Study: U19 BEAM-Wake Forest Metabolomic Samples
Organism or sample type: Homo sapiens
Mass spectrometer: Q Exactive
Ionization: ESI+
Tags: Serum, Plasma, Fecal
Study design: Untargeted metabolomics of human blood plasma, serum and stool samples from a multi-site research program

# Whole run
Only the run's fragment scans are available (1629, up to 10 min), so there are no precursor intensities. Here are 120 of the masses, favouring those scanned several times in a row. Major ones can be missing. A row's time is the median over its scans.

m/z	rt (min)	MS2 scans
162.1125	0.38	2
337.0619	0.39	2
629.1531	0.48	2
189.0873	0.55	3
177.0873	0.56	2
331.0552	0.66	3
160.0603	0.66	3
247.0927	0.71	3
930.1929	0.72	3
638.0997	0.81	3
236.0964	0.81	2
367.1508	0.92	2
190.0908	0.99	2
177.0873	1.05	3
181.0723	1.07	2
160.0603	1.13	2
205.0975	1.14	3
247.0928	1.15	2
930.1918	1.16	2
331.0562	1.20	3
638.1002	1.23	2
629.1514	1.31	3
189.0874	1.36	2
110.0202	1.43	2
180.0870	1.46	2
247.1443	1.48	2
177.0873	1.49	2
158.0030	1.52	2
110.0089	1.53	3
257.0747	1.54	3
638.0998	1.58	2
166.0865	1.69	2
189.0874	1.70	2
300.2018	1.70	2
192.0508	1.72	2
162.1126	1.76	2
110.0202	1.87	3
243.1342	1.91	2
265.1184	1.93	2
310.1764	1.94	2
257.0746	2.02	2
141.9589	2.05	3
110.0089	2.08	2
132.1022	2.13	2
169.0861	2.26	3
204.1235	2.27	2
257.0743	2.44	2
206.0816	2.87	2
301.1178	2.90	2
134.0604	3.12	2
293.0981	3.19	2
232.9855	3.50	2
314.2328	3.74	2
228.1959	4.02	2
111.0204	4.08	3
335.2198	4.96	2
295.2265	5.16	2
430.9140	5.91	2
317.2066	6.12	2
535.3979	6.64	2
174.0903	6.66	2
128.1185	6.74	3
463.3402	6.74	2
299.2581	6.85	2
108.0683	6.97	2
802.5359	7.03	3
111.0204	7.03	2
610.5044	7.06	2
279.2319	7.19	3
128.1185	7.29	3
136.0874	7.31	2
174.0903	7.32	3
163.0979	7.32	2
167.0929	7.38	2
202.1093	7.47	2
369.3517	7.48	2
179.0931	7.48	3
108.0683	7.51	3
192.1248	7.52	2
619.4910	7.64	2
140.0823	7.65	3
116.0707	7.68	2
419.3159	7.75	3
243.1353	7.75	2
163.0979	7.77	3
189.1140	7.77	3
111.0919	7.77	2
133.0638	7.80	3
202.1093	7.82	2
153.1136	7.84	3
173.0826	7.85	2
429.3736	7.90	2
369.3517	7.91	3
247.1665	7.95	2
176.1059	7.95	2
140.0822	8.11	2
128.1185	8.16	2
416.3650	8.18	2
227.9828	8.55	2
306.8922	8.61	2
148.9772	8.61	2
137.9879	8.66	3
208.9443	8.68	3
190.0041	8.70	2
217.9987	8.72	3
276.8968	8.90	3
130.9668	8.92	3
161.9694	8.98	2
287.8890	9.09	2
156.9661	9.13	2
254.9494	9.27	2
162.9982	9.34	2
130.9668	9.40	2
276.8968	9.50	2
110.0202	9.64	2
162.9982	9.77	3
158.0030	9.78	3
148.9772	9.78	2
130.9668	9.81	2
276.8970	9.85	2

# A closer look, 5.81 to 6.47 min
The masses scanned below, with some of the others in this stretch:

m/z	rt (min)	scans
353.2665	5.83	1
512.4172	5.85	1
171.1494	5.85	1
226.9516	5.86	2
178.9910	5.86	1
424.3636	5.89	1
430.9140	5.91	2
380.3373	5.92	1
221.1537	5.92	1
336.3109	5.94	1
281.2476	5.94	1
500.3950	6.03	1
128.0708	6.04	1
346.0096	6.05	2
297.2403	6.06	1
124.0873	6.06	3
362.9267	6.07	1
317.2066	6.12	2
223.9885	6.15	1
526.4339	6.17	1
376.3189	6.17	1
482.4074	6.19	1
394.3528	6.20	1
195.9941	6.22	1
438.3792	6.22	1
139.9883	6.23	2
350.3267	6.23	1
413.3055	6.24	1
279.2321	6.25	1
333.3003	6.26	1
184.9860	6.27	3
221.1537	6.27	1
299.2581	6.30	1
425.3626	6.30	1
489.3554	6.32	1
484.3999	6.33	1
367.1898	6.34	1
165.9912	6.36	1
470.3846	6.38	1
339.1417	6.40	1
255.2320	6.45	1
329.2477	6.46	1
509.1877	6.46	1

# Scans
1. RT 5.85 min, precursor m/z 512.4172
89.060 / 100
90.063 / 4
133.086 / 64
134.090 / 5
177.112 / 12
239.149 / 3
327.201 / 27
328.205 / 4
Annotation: Ion C26H58NO8+, likely [M+NH4]+ of C26H54O8; structure open. Class: Organooxygen compounds.
Assigned peaks: 89.060 C4H9O2+; 133.086 C6H13O3+; 177.112 C8H17O4+; 327.201 C14H31O8+

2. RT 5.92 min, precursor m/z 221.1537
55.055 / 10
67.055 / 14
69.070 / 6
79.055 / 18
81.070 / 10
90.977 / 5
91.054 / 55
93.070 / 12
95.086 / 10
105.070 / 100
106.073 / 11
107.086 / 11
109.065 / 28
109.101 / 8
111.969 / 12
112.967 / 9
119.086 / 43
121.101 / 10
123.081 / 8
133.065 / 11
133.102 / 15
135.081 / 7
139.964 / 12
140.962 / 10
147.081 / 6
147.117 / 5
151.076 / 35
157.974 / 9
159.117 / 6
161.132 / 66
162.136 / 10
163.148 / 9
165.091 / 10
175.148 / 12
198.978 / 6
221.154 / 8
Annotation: The ion is C14H21O2+.
Assigned peaks: 55.055 C4H7+; 67.055 C5H7+; 69.070 C5H9+; 79.055 C6H7+; 81.070 C6H9+; 91.054 C7H7+; 93.070 C7H9+; 95.086 C7H11+; 105.070 C8H9+; 107.086 C8H11+; 109.065 C7H9O+; 109.101 C8H13+; 119.086 C9H11+; 121.101 C9H13+; 123.081 C8H11O+ (C6H10O lost); 133.065 C9H9O+ (C5H12O lost); 133.102 C10H13+ (C4H8O2 lost); 135.081 C9H11O+ (C5H10O lost); 147.081 C10H11O+ (C4H10O lost); 147.117 C11H15+ (C3H6O2 lost); 151.076 C9H11O2+ (C5H10 lost); 159.117 C12H15+ (C2H6O2 lost); 161.132 C12H17+ (C2H4O2 lost); 163.148 C12H19+ (C2H2O2 lost); 165.091 C10H13O2+ (C4H8 lost); 175.148 C13H19+ (CH2O2 lost); 221.154 C14H21O2+ precursor

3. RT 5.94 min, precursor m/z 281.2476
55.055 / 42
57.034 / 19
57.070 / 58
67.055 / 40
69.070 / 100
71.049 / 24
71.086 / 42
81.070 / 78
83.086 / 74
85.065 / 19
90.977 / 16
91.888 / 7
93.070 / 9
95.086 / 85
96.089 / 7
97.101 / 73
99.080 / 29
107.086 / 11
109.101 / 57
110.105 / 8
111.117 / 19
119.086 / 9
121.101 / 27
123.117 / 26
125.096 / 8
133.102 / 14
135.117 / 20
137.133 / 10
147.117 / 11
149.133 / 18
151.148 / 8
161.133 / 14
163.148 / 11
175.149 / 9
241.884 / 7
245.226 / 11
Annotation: The ion is C18H33O2+. Class: Fatty Acyls.
Assigned peaks: 55.055 C4H7+; 57.034 C3H5O+; 57.070 C4H9+; 67.055 C5H7+; 69.070 C5H9+; 71.049 C4H7O+; 71.086 C5H11+; 81.070 C6H9+; 83.086 C6H11+; 85.065 C5H9O+; 93.070 C7H9+; 95.086 C7H11+; 97.101 C7H13+; 99.080 C6H11O+; 107.086 C8H11+; 109.101 C8H13+; 111.117 C8H15+; 119.086 C9H11+; 121.101 C9H13+; 123.117 C9H15+; 125.096 C8H13O+; 133.102 C10H13+; 135.117 C10H15+; 137.133 C10H17+; 147.117 C11H15+; 149.133 C11H17+; 151.148 C11H19+; 163.148 C12H19+; 245.226 C18H29+ (2 H2O lost)

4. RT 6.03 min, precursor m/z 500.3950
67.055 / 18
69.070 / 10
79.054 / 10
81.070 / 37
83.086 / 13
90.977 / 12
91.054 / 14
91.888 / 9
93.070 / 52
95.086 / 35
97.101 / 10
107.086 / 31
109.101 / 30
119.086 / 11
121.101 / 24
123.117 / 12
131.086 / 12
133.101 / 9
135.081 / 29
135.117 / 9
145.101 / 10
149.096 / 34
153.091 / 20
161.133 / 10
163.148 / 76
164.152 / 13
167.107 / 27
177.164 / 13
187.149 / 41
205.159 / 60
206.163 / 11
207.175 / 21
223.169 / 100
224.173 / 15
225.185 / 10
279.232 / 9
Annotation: Ion C28H54NO6+, likely [M+NH4]+ of C28H50O6; structure open.
Assigned peaks: 67.055 C5H7+; 69.070 C5H9+; 79.054 C6H7+; 81.070 C6H9+; 83.086 C6H11+; 91.054 C7H7+; 93.070 C7H9+; 95.086 C7H11+; 97.101 C7H13+; 107.086 C8H11+; 109.101 C8H13+; 119.086 C9H11+; 121.101 C9H13+; 123.117 C9H15+; 131.086 C10H11+; 133.101 C10H13+; 135.081 C9H11O+; 135.117 C10H15+; 145.101 C11H13+; 149.096 C10H13O+; 153.091 C9H13O2+; 161.133 C12H17+; 163.148 C12H19+; 167.107 C10H15O2+; 177.164 C13H21+; 187.149 C14H19+; 205.159 C14H21O+; 207.175 C14H23O+; 223.169 C14H23O2+; 225.185 C14H25O2+; 279.232 C18H31O2+

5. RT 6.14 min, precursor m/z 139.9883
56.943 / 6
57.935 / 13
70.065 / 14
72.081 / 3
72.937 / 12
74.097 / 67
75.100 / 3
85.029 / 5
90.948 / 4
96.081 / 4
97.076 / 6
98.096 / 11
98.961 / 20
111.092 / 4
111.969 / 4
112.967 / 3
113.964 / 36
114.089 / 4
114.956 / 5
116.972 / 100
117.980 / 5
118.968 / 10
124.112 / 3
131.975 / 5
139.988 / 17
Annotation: Likely inorganic or metal-containing ion.

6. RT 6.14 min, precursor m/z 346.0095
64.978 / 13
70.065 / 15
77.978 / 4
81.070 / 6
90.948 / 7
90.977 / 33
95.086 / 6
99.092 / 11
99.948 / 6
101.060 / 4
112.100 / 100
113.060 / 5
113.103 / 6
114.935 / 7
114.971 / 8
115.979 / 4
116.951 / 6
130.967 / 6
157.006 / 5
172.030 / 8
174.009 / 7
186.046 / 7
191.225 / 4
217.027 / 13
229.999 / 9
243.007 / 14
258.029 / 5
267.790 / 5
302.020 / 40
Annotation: Likely iron adduct ion: FeC10H14N2O8+. This scan alone may not settle the call.

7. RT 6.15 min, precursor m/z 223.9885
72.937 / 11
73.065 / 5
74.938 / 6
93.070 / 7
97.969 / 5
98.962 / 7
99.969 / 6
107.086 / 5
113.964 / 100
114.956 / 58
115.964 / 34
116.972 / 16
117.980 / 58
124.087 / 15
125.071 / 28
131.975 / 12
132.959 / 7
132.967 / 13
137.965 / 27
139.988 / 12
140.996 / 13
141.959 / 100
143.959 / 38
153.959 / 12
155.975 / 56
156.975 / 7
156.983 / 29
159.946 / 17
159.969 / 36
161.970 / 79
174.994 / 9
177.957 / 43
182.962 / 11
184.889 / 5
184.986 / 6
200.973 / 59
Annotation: Likely inorganic or metal-containing ion.

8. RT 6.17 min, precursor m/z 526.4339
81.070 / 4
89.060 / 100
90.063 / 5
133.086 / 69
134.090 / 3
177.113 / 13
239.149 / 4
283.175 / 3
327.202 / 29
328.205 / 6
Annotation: Ion C27H60NO8+, likely [M+NH4]+ of C27H56O8; structure open. Class: Organooxygen compounds.
Candidates for C27H56O8 [M+NH4]+, with the chance of each: CCCCCCCCCCCCCOCCOCCOCCOCCOCCOCCOCCO 0.19; CCCCCCCCCCCC(C)OCCOCCOCCOCCOCCOCCOCCO (in silico) 0.10; none of these 0.71
Assigned peaks: 81.070 C6H9+; 327.202 C14H31O8+

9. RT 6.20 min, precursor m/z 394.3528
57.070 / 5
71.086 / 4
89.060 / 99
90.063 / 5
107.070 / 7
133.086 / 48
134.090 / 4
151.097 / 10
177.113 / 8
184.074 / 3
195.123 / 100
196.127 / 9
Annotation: Ion C21H48NO5+, likely [M+NH4]+ of C21H44O5; structure open.
Candidates for C21H44O5 [M+NH4]+, with the chance of each: 2-[2-[2-(2-tridecoxyethoxy)ethoxy]ethoxy]ethanol, CCCCCCCCCCCCCOCCOCCOCCOCCO 0.13; 2-[2-[2-(2-tridecan-7-yloxyethoxy)ethoxy]ethoxy]ethanol, CCCCCCC(CCCCCC)OCCOCCOCCOCCO 0.06; CCCCCCCCCCCC(C)OCCOCCOCCOCCO (in silico) 0.04; none of these 0.77
Assigned peaks: 57.070 C4H9+; 107.070 C4H11O3+; 151.097 C6H15O4+; 195.123 C8H19O5+

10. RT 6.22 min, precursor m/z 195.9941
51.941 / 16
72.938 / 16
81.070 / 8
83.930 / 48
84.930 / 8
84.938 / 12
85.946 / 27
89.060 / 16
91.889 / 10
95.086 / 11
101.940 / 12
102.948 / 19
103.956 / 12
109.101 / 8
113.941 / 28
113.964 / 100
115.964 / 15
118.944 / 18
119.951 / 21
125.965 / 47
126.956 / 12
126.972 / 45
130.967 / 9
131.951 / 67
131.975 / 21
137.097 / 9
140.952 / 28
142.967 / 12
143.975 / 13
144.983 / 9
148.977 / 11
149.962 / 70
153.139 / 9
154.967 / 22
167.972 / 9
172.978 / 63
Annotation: Likely inorganic or metal-containing ion.

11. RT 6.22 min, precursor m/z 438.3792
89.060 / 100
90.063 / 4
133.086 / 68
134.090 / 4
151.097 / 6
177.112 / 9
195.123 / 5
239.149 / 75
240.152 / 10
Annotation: Ion C23H52NO6+, likely [M+NH4]+ of C23H48O6; structure open. Class: Organooxygen compounds.
Candidates for C23H48O6 [M+NH4]+, with the chance of each: 2-[2-[2-[2-(2-tridecoxyethoxy)ethoxy]ethoxy]ethoxy]ethanol, CCCCCCCCCCCCCOCCOCCOCCOCCOCCO 0.13; CCCCCCCCCCCC(C)OCCOCCOCCOCCOCCO (in silico) 0.08; CCCCCCCC(CCCCC)OCCOCCOCCOCCOCCO 0.03; none of these 0.76
Assigned peaks: 151.097 C6H15O4+; 195.123 C8H19O5+; 239.149 C10H23O6+

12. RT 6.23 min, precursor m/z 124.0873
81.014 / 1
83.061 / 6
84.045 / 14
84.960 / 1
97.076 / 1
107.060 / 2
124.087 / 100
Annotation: Tentative composition C6H10N3+.

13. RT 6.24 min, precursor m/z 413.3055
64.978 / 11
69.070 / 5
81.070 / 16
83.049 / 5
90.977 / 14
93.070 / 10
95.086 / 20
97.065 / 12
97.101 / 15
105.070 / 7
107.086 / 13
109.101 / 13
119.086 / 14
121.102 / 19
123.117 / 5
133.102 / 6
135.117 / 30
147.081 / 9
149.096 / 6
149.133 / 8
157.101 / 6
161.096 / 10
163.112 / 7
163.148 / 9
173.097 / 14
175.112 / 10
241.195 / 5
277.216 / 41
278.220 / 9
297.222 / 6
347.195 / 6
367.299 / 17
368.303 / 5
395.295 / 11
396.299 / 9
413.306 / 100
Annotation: The ion is C27H41O3+. Class: Steroids and steroid derivatives.
Assigned peaks: 69.070 C5H9+; 81.070 C6H9+; 83.049 C5H7O+; 93.070 C7H9+; 95.086 C7H11+; 97.065 C6H9O+; 97.101 C7H13+; 105.070 C8H9+; 107.086 C8H11+; 109.101 C8H13+; 119.086 C9H11+; 121.102 C9H13+; 123.117 C9H15+; 133.102 C10H13+; 135.117 C10H15+; 147.081 C10H11O+; 149.096 C10H13O+; 149.133 C11H17+; 157.101 C12H13+; 161.096 C11H13O+; 163.112 C11H15O+; 163.148 C12H19+; 173.097 C12H13O+; 175.112 C12H15O+; 241.195 C18H25+; 277.216 C18H29O2+; 297.222 C21H29O+; 367.299 C26H39O+ (CH2O2 lost); 395.295 C27H39O2+ (H2O lost); 413.306 C27H41O3+ precursor

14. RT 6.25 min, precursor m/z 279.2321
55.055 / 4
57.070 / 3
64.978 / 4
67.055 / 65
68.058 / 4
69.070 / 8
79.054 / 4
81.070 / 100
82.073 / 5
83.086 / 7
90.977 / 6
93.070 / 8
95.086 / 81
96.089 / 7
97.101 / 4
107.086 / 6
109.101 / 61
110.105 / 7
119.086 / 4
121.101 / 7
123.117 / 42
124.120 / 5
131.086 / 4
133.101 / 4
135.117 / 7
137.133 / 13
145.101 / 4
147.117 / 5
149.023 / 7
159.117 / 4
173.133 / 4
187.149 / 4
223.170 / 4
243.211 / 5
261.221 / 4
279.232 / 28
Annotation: The ion is C18H31O2+.
Assigned peaks: 67.055 C5H7+; 69.070 C5H9+; 79.054 C6H7+; 81.070 C6H9+; 83.086 C6H11+; 93.070 C7H9+; 95.086 C7H11+; 97.101 C7H13+; 107.086 C8H11+; 109.101 C8H13+; 119.086 C9H11+; 121.101 C9H13+; 123.117 C9H15+; 135.117 C10H15+; 137.133 C10H17+; 147.117 C11H15+; 243.211 C18H27+ (2 H2O lost); 261.221 C18H29O+ (H2O lost); 279.232 C18H31O2+ precursor

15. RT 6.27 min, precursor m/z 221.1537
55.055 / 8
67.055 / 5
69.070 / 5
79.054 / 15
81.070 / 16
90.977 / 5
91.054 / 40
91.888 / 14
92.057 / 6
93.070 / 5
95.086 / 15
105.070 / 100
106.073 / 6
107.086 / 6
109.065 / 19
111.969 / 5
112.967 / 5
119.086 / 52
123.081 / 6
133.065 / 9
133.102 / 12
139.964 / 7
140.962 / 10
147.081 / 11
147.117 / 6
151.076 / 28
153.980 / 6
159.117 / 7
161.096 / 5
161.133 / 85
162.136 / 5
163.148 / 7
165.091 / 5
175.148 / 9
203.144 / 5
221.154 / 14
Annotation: The ion is C14H21O2+.
Assigned peaks: 55.055 C4H7+; 67.055 C5H7+; 69.070 C5H9+; 79.054 C6H7+; 81.070 C6H9+; 91.054 C7H7+; 93.070 C7H9+; 95.086 C7H11+; 105.070 C8H9+; 107.086 C8H11+; 109.065 C7H9O+; 119.086 C9H11+; 123.081 C8H11O+ (C6H10O lost); 133.065 C9H9O+ (C5H12O lost); 133.102 C10H13+ (C4H8O2 lost); 147.081 C10H11O+ (C4H10O lost); 147.117 C11H15+ (C3H6O2 lost); 151.076 C9H11O2+ (C5H10 lost); 159.117 C12H15+ (C2H6O2 lost); 161.096 C11H13O+ (C3H8O lost); 161.133 C12H17+ (C2H4O2 lost); 163.148 C12H19+ (C2H2O2 lost); 165.091 C10H13O2+ (C4H8 lost); 175.148 C13H19+ (CH2O2 lost); 203.144 C14H19O+ (H2O lost); 221.154 C14H21O2+ precursor

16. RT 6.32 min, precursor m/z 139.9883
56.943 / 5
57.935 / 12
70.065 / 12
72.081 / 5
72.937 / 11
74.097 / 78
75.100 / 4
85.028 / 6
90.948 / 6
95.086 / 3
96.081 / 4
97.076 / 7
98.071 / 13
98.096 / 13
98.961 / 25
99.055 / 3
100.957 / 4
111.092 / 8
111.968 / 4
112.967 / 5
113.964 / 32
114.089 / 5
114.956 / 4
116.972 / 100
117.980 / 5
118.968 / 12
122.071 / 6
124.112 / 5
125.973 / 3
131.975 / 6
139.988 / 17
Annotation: Likely inorganic or metal-containing ion. This scan alone may not settle the call.

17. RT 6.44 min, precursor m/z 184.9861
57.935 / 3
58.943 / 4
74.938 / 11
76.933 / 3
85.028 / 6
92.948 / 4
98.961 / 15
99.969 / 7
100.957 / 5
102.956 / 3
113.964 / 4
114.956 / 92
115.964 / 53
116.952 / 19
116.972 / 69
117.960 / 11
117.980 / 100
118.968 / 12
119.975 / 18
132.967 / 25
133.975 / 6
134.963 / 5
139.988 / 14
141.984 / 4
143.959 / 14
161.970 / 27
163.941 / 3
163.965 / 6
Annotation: Likely inorganic or metal-containing ion.

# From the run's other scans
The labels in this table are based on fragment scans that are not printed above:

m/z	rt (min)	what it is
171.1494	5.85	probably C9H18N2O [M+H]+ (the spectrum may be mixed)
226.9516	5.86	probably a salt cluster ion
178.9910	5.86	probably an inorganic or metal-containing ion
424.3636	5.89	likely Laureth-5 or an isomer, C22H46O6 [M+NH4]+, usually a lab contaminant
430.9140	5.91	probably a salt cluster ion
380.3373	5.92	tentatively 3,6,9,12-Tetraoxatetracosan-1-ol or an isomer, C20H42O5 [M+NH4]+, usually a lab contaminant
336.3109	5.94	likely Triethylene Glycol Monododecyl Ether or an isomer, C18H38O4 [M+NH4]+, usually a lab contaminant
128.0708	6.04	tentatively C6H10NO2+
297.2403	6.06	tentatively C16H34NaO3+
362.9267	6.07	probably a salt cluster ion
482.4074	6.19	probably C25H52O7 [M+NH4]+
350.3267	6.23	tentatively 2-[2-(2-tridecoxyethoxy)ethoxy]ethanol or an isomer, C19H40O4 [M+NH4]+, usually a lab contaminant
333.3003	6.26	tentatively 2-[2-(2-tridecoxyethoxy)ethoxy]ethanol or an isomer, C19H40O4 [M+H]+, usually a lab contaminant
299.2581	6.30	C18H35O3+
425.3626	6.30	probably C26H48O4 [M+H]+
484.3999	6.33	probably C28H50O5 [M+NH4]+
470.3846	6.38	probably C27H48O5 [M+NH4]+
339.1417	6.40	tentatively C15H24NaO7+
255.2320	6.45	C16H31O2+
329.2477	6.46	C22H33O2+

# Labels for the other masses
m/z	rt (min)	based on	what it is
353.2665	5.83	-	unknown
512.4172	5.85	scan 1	probably C26H54O8 [M+NH4]+, in a PEG-type series, so probably a contaminant
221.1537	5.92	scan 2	C14H21O2+
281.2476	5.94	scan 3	C18H33O2+
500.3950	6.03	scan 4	probably C28H50O6 [M+NH4]+
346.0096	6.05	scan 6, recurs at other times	probably an iron adduct ion (perhaps background, or a peak's tail)
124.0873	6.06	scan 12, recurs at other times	tentatively C6H10N3+ (perhaps background, or a peak's tail)
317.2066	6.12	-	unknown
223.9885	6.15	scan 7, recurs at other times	probably an inorganic or metal-containing ion (perhaps background, or a peak's tail)
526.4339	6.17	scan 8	probably C27H56O8 [M+NH4]+
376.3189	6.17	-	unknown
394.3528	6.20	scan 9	probably C21H44O5 [M+NH4]+
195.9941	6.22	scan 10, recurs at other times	probably an inorganic or metal-containing ion (perhaps background, or a peak's tail)
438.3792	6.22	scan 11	probably C23H48O6 [M+NH4]+
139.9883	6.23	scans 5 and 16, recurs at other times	probably an inorganic or metal-containing ion (perhaps background, or a peak's tail)
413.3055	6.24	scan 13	C27H41O3+
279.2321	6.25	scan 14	C18H31O2+
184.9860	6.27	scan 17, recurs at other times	probably an inorganic or metal-containing ion (perhaps background, or a peak's tail)
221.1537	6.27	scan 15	C14H21O2+
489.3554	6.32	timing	probably [M+Na]+ of the molecule that gives 484.3999 (C28H50O5)
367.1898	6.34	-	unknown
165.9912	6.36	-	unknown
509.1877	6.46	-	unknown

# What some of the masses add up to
- At 6.33 min, 2 masses probably come from one molecule, C28H50O5: 484.3999 [M+NH4]+ and 489.3554 [M+Na]+.